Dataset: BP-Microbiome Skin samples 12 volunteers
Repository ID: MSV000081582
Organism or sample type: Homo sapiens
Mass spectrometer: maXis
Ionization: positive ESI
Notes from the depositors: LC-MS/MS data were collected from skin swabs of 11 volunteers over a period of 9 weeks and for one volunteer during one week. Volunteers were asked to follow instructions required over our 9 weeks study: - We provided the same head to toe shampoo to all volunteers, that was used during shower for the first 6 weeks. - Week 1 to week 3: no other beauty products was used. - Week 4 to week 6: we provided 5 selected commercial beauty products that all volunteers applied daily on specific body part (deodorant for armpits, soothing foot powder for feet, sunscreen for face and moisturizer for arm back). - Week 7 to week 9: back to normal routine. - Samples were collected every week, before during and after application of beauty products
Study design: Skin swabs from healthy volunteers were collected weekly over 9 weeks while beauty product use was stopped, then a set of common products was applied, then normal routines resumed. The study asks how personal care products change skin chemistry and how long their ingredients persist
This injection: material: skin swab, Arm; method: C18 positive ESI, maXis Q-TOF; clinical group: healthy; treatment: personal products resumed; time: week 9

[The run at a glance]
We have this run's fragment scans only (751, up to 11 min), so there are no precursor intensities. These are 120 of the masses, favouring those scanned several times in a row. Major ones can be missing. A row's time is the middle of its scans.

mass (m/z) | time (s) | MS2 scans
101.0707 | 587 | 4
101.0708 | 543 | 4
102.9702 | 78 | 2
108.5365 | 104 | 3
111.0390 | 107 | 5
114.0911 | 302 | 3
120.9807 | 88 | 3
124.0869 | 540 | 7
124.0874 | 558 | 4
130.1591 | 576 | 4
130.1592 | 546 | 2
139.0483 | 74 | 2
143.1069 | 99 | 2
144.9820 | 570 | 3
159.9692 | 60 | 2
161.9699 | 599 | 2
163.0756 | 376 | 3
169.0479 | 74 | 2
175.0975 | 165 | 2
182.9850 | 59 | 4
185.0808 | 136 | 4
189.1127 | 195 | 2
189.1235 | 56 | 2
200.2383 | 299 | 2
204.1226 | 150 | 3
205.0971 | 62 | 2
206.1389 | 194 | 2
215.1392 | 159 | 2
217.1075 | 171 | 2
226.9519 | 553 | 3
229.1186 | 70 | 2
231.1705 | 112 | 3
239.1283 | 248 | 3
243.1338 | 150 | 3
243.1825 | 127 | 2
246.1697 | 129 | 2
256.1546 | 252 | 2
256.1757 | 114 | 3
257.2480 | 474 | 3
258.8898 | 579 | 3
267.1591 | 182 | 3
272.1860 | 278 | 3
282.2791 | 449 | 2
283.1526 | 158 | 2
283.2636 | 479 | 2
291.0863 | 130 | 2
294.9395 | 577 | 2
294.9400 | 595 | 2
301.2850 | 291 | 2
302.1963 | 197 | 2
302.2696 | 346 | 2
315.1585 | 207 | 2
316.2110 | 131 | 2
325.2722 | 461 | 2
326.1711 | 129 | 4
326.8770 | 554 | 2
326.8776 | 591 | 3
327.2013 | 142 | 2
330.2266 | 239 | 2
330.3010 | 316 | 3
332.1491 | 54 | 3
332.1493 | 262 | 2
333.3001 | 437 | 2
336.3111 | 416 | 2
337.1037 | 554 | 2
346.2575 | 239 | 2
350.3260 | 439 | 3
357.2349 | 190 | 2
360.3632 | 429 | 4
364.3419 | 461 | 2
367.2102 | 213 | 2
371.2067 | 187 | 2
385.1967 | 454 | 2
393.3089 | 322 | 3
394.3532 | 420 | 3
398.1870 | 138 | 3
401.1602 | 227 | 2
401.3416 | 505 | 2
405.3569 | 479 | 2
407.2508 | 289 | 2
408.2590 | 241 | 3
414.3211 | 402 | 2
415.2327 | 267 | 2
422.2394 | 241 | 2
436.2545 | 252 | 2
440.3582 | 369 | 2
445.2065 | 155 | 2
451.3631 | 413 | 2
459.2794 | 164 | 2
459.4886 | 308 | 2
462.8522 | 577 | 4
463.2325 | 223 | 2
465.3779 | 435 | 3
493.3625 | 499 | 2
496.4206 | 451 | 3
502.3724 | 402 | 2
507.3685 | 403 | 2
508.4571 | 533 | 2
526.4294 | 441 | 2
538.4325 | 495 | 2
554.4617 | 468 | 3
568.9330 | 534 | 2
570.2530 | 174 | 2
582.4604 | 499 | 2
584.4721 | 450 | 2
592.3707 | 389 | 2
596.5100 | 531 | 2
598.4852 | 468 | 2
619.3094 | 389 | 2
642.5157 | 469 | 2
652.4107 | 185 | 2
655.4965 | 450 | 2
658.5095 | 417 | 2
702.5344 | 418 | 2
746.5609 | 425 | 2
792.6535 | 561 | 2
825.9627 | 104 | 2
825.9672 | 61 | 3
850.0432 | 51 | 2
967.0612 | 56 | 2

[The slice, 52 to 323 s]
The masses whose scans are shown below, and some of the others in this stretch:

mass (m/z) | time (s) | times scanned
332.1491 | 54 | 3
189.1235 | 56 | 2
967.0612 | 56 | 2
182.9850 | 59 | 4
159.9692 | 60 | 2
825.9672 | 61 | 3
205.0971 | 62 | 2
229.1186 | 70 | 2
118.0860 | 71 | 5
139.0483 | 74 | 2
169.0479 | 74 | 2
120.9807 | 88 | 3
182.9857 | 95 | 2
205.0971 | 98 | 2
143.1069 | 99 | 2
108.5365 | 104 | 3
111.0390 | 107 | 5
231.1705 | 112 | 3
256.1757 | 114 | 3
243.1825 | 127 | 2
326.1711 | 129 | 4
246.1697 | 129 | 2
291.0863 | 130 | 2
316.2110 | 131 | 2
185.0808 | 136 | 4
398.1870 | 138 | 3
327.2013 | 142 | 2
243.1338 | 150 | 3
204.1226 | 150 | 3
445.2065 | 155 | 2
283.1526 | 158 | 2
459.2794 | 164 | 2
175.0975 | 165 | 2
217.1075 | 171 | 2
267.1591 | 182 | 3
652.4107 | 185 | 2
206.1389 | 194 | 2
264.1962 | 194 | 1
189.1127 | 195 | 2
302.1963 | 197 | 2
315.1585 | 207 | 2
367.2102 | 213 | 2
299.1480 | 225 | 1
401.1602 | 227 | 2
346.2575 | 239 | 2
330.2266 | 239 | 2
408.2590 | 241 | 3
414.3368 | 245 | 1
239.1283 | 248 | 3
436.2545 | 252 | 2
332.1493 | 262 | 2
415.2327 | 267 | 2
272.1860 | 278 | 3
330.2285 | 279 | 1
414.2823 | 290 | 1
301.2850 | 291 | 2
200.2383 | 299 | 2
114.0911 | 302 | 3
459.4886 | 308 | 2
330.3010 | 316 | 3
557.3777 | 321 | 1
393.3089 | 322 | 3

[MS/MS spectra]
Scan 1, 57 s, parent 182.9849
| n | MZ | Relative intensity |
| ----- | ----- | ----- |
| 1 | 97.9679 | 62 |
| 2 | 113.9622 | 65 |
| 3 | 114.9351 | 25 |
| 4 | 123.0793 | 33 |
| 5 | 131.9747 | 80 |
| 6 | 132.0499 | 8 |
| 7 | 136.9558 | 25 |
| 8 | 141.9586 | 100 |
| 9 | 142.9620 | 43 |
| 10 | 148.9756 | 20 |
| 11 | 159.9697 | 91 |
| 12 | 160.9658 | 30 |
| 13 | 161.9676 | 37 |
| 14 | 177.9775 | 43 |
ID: Likely inorganic or metal-containing ion. Estimated probability 0.80.

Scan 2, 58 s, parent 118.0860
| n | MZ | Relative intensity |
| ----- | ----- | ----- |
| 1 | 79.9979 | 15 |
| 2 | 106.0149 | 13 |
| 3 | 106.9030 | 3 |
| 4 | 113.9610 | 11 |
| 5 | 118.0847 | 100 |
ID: Best ion formula, uncertain: C5H12NO2+.

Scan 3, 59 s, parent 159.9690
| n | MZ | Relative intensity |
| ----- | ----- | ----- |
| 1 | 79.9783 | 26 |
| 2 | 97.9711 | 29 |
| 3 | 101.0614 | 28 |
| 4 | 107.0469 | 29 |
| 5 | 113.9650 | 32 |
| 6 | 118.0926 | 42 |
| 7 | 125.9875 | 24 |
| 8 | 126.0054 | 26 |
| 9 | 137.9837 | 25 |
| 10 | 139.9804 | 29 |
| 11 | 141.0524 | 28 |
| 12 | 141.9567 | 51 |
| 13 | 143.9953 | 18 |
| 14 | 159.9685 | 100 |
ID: Best ion formula, uncertain: C4H2NO4S+. A better scan would help confirm this. Much of the strong signal is not assigned to this ion.

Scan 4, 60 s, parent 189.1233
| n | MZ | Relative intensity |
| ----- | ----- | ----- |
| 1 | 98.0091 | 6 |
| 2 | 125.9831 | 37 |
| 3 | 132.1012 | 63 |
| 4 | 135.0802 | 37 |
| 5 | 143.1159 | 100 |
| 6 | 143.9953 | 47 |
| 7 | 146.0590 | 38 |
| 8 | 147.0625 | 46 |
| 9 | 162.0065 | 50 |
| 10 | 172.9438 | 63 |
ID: C8H17N2O3+; most likely C8H16N2O3 as [M+H]+. No structure assigned. Much of the strong signal is not assigned to this ion.

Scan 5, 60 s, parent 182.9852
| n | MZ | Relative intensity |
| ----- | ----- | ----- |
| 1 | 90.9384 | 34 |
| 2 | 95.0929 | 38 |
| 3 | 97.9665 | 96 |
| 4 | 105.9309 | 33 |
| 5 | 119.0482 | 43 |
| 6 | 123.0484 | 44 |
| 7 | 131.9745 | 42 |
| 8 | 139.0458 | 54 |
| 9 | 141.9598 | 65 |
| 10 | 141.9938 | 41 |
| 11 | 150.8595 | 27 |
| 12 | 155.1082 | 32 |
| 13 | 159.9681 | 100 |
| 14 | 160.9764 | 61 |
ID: Likely inorganic or metal-containing ion. A better scan would help confirm this. Estimated probability 0.78.

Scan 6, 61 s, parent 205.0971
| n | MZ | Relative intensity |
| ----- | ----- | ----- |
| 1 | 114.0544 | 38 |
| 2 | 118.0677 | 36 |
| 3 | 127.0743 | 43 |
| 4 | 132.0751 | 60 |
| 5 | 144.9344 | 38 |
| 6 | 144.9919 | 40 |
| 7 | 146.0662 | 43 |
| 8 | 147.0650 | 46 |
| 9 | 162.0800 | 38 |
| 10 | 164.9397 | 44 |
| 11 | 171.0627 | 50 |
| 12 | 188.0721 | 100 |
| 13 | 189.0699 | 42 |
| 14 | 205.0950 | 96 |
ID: C11H13N2O2+; most likely C11H12N2O2 as [M+H]+. No structure assigned. Much of the strong signal is not assigned to this ion.

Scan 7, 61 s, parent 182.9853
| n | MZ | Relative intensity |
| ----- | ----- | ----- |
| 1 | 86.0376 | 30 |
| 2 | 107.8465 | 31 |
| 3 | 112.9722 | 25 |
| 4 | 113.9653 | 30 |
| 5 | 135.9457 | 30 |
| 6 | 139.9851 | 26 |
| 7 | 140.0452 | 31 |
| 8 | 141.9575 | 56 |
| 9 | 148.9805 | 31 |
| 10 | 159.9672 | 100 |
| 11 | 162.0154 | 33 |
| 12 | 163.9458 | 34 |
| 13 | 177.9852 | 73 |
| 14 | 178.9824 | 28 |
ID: Likely inorganic or metal-containing ion. A better scan would help confirm this. Estimated probability 0.78.

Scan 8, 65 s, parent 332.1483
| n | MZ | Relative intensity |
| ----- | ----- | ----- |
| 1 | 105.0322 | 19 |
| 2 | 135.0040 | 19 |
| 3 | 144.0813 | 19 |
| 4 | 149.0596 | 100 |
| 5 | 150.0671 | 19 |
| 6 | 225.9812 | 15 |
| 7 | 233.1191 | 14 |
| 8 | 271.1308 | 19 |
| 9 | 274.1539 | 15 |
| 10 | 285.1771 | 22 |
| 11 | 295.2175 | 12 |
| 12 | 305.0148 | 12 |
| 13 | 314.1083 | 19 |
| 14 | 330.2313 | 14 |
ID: Likely Diethylene glycol dibenzoate, O=C(OCCOCCOC(=O)c1ccccc1)c1ccccc1 (C18H18O5, [M+NH4]+). A better scan would help confirm this. Estimated probability 0.72.
Chance of each structure for C18H18O5 [M+NH4]+:
0.72 Diethylene glycol dibenzoate, O=C(OCCOCCOC(=O)c1ccccc1)c1ccccc1
0.28 other
Annotated peaks:
105.0322 C7H5O+ benzoyl
149.0596 C9H9O2+ (*CCOC(=O)c1ccccc1)
271.1308 C17H19O3+ loss of CH3NO2

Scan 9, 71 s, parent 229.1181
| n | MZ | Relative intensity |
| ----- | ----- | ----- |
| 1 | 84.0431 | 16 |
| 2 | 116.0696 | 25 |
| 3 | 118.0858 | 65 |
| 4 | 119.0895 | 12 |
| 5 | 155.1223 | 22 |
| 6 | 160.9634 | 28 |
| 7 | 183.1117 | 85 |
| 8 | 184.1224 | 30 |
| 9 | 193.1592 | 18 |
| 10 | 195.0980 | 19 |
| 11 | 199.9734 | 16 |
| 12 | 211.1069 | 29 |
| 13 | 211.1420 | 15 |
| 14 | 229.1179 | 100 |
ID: [M+H]+ of C10H16N2O4; a weak lead is Pyroglutamylvaline, CC(C)C(NC(=O)C1CCC(=O)N1)C(=O)O or something close to it. Estimated probability 0.57.
Annotated peaks:
84.0431 C4H6NO+
116.0696 C5H10NO2+
118.0858 C5H12NO2+
183.1117 C9H15N2O2+ loss of CH2O2
211.1069 C10H15N2O3+ loss of H2O
229.1179 C10H17N2O4+ precursor

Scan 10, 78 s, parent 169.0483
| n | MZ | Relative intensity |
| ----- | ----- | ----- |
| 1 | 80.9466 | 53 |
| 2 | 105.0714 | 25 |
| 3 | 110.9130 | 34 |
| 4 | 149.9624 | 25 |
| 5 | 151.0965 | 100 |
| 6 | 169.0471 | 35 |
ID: Best ion formula, uncertain: C6H10NaO4+. Another ion of the same compound would help confirm this. Much of the strong signal is not assigned to this ion.

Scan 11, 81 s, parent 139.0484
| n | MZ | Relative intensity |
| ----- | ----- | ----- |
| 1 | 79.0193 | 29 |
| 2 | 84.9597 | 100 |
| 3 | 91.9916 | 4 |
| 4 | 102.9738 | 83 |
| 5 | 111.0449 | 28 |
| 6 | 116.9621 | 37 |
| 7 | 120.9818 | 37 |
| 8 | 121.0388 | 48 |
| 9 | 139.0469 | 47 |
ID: Likely inorganic or metal-containing ion. A better scan would help confirm this. Estimated probability 0.75.

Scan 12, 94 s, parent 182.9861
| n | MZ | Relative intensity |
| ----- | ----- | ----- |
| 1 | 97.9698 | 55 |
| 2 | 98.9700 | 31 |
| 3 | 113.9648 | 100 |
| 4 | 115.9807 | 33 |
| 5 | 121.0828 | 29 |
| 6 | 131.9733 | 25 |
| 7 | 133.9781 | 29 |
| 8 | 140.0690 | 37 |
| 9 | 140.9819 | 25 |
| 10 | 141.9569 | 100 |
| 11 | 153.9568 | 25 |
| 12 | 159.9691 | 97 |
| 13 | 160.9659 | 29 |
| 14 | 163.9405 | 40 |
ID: Likely inorganic or metal-containing ion. A better scan would help confirm this. Estimated probability 0.78.

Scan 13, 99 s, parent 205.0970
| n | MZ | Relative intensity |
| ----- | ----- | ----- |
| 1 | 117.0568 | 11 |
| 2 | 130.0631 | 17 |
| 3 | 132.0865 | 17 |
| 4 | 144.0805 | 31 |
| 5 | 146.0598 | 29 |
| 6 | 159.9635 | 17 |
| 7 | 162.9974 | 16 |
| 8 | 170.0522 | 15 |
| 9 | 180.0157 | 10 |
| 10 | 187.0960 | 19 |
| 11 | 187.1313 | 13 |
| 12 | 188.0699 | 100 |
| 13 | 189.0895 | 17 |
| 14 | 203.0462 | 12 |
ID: Tentatively 2-(1H-indol-3-ylmethylamino)acetic acid, O=C(O)CNCc1c[nH]c2ccccc12 (C11H12N2O2, [M+H]+). Estimated probability 0.57.
Chance of each structure for C11H12N2O2 [M+H]+:
0.57 2-(1H-indol-3-ylmethylamino)acetic acid, O=C(O)CNCc1c[nH]c2ccccc12
0.09 Tryptophan, NC(Cc1c[nH]c2ccccc12)C(=O)O
0.34 other
Annotated peaks:
144.0805 C10H10N+ loss of CH3NO2
146.0598 C9H8NO+ loss of C2H5NO
188.0699 C11H10NO2+ loss of NH3

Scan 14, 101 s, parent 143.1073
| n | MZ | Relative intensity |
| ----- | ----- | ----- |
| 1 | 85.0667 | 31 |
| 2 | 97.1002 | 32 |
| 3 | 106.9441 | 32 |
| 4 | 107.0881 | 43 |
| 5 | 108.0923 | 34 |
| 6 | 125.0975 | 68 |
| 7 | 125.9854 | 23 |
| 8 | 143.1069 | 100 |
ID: C8H15O2+; most likely C8H14O2 as [M+H]+. No structure assigned.

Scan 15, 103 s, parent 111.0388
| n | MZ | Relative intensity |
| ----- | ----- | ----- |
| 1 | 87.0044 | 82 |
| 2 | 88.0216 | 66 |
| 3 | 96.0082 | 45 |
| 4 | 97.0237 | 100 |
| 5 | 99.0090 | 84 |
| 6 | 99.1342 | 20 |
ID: No formula scored well. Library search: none.

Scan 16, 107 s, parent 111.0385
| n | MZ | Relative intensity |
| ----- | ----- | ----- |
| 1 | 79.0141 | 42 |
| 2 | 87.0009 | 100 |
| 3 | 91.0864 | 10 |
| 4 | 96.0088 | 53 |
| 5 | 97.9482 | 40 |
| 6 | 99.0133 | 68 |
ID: No formula scored well. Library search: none.

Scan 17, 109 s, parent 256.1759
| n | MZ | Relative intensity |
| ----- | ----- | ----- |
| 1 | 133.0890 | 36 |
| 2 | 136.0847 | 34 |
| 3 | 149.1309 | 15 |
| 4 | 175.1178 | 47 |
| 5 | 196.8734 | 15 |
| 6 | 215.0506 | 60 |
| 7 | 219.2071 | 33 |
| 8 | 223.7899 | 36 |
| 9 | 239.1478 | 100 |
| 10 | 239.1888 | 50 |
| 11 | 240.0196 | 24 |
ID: Composition C10H26NO6+; not identified further. A better scan would help confirm this. Much of the strong signal is not assigned to this ion.

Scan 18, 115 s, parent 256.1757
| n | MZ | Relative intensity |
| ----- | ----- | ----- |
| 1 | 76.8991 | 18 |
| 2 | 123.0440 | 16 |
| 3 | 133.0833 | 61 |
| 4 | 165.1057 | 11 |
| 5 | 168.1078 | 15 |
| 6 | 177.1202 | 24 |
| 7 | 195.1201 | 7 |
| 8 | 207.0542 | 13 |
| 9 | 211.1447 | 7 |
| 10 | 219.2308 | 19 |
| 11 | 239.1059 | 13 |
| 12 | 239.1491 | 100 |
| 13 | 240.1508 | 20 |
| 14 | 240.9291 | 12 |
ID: Composition C10H26NO6+; not identified further. A better scan would help confirm this. Much of the strong signal is not assigned to this ion.

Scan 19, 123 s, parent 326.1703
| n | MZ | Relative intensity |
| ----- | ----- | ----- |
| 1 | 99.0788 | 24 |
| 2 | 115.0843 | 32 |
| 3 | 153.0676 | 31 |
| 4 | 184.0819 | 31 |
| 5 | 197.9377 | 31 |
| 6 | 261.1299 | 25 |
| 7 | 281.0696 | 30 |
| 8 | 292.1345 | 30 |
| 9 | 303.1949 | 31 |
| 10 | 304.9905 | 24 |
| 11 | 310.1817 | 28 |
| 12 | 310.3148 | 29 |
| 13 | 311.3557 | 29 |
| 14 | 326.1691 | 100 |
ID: Best ion formula, uncertain: C15H24N3O5+. A better scan would help confirm this. Much of the strong signal is not assigned to this ion.

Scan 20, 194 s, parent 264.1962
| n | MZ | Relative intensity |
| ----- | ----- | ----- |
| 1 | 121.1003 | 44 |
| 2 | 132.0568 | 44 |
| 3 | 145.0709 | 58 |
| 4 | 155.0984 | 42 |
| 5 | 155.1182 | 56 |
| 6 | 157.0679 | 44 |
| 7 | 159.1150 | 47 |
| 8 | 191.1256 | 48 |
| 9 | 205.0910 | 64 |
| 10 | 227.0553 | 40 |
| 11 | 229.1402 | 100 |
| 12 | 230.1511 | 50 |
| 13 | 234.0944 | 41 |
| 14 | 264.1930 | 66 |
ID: Best ion formula, uncertain: C16H26NO2+. Much of the strong signal is not assigned to this ion.

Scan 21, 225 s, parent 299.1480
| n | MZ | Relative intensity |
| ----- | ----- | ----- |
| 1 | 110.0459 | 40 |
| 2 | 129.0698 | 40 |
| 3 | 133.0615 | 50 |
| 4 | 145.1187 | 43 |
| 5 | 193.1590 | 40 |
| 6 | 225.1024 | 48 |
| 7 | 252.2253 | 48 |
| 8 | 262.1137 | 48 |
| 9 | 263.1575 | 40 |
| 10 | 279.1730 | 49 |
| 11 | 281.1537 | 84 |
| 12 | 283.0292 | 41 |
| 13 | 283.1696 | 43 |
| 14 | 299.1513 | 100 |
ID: Low-mass fragments fit 129.0698 C10H9+. No formula scored well. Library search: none.

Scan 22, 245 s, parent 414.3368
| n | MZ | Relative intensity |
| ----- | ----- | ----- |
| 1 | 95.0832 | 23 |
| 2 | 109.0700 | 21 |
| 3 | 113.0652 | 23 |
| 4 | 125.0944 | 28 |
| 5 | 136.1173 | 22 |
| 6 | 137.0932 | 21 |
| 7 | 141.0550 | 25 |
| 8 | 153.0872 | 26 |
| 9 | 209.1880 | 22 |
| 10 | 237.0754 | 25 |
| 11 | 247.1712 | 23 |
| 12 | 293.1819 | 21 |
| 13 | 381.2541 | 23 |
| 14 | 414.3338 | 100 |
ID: Best ion formula, uncertain: C27H44NO2+. Much of the strong signal is not assigned to this ion.

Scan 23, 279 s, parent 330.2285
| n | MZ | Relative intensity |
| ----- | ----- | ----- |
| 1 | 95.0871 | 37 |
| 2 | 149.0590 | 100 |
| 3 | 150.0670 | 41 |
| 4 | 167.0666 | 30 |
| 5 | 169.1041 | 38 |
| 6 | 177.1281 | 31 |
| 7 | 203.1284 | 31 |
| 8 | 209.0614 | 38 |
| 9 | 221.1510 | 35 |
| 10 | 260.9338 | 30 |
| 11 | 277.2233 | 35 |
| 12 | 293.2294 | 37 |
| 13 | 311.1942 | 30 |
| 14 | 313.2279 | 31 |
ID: Best ion formula, uncertain: C17H32NO5+. Much of the strong signal is not assigned to this ion.

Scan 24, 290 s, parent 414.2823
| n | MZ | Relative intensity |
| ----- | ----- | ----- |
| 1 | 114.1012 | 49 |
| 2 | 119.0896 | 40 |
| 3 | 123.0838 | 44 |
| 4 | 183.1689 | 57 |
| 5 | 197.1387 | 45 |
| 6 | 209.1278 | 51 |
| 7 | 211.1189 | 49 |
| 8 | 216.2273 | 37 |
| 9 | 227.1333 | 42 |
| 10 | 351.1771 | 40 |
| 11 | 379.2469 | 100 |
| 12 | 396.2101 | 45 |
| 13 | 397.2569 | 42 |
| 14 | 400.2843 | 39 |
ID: Losses from the precursor: NH3 to 397.2569, H2O + NH3 to 379.2469. Low-mass fragments fit 114.1012 C5H12N3+. No formula scored well. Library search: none.

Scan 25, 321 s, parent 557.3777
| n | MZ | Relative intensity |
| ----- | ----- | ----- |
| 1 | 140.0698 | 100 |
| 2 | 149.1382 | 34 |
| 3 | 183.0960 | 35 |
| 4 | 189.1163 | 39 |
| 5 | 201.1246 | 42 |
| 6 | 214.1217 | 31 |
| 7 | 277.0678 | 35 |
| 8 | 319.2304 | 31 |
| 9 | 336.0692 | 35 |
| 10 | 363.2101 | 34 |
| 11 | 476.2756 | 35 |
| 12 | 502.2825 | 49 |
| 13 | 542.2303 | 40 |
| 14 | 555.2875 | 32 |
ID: Low-mass fragments fit 149.1382 C5H17N4O+. No formula scored well. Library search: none.

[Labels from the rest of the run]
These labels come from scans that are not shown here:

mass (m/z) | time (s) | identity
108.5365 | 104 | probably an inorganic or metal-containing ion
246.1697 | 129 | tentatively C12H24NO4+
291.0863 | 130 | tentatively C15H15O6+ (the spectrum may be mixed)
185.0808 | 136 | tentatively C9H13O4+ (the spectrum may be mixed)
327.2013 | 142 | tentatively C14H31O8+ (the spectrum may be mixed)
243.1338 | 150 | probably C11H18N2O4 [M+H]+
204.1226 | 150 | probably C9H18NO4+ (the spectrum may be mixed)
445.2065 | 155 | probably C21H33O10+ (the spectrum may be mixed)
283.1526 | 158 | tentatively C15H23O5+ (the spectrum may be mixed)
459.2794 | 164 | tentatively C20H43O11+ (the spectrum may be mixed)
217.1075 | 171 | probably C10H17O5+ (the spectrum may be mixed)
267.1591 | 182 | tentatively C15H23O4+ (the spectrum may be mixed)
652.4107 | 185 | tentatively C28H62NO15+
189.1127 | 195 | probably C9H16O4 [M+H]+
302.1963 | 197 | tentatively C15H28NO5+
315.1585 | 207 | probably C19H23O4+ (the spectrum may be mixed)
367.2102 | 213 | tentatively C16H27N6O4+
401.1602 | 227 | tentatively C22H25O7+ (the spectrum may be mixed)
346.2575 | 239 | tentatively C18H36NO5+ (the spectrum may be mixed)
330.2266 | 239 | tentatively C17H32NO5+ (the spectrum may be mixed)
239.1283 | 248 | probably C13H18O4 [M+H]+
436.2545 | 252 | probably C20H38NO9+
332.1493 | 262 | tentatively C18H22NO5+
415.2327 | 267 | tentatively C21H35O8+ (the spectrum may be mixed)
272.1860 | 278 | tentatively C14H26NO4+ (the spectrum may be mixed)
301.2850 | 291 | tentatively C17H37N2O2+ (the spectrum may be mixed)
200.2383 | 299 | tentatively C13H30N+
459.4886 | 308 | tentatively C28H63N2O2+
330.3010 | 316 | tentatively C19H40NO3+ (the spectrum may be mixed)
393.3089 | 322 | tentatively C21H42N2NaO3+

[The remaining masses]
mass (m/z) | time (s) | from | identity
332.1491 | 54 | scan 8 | likely Diethylene glycol dibenzoate, C18H18O5 [M+NH4]+, usually a lab contaminant
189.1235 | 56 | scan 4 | probably C8H16N2O3 [M+H]+ (the spectrum may be mixed)
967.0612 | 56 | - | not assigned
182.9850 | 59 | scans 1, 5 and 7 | probably an inorganic or metal-containing ion
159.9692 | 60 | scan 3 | tentatively C4H2NO4S+ (the spectrum may be mixed)
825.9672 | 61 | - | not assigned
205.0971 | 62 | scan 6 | probably C11H12N2O2 [M+H]+ (the spectrum may be mixed)
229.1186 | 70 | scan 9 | tentatively Pyroglutamylvaline or an isomer, C10H16N2O4 [M+H]+
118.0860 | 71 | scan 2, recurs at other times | tentatively C5H12NO2+ (perhaps background, or a peak's tail)
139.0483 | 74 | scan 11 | probably an inorganic or metal-containing ion
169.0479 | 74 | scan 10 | tentatively C6H10NaO4+ (the spectrum may be mixed)
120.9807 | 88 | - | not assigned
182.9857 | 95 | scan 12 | probably an inorganic or metal-containing ion
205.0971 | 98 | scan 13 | tentatively 2-(1H-indol-3-ylmethylamino)acetic acid, C11H12N2O2 [M+H]+
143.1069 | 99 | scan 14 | probably C8H14O2 [M+H]+
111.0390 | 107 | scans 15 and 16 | not assigned
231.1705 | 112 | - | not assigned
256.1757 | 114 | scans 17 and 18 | probably C10H26NO6+ (the spectrum may be mixed)
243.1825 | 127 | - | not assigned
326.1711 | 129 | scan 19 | tentatively C15H24N3O5+ (the spectrum may be mixed)
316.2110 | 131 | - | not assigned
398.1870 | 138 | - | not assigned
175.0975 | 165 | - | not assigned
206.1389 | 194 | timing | probably [M+NH4]+ of the molecule that gives 189.1127 (C9H16O4)
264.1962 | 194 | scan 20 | tentatively C16H26NO2+ (the spectrum may be mixed)
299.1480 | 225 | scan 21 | not assigned
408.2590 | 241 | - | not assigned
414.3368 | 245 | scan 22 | tentatively C27H44NO2+ (the spectrum may be mixed)
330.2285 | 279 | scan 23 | tentatively C17H32NO5+ (the spectrum may be mixed)
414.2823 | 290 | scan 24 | not assigned
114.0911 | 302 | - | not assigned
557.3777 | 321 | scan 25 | not assigned

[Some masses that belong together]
- At 195 s, 2 masses probably come from one molecule, C9H16O4: 189.1127 [M+H]+ and 206.1389 [M+NH4]+.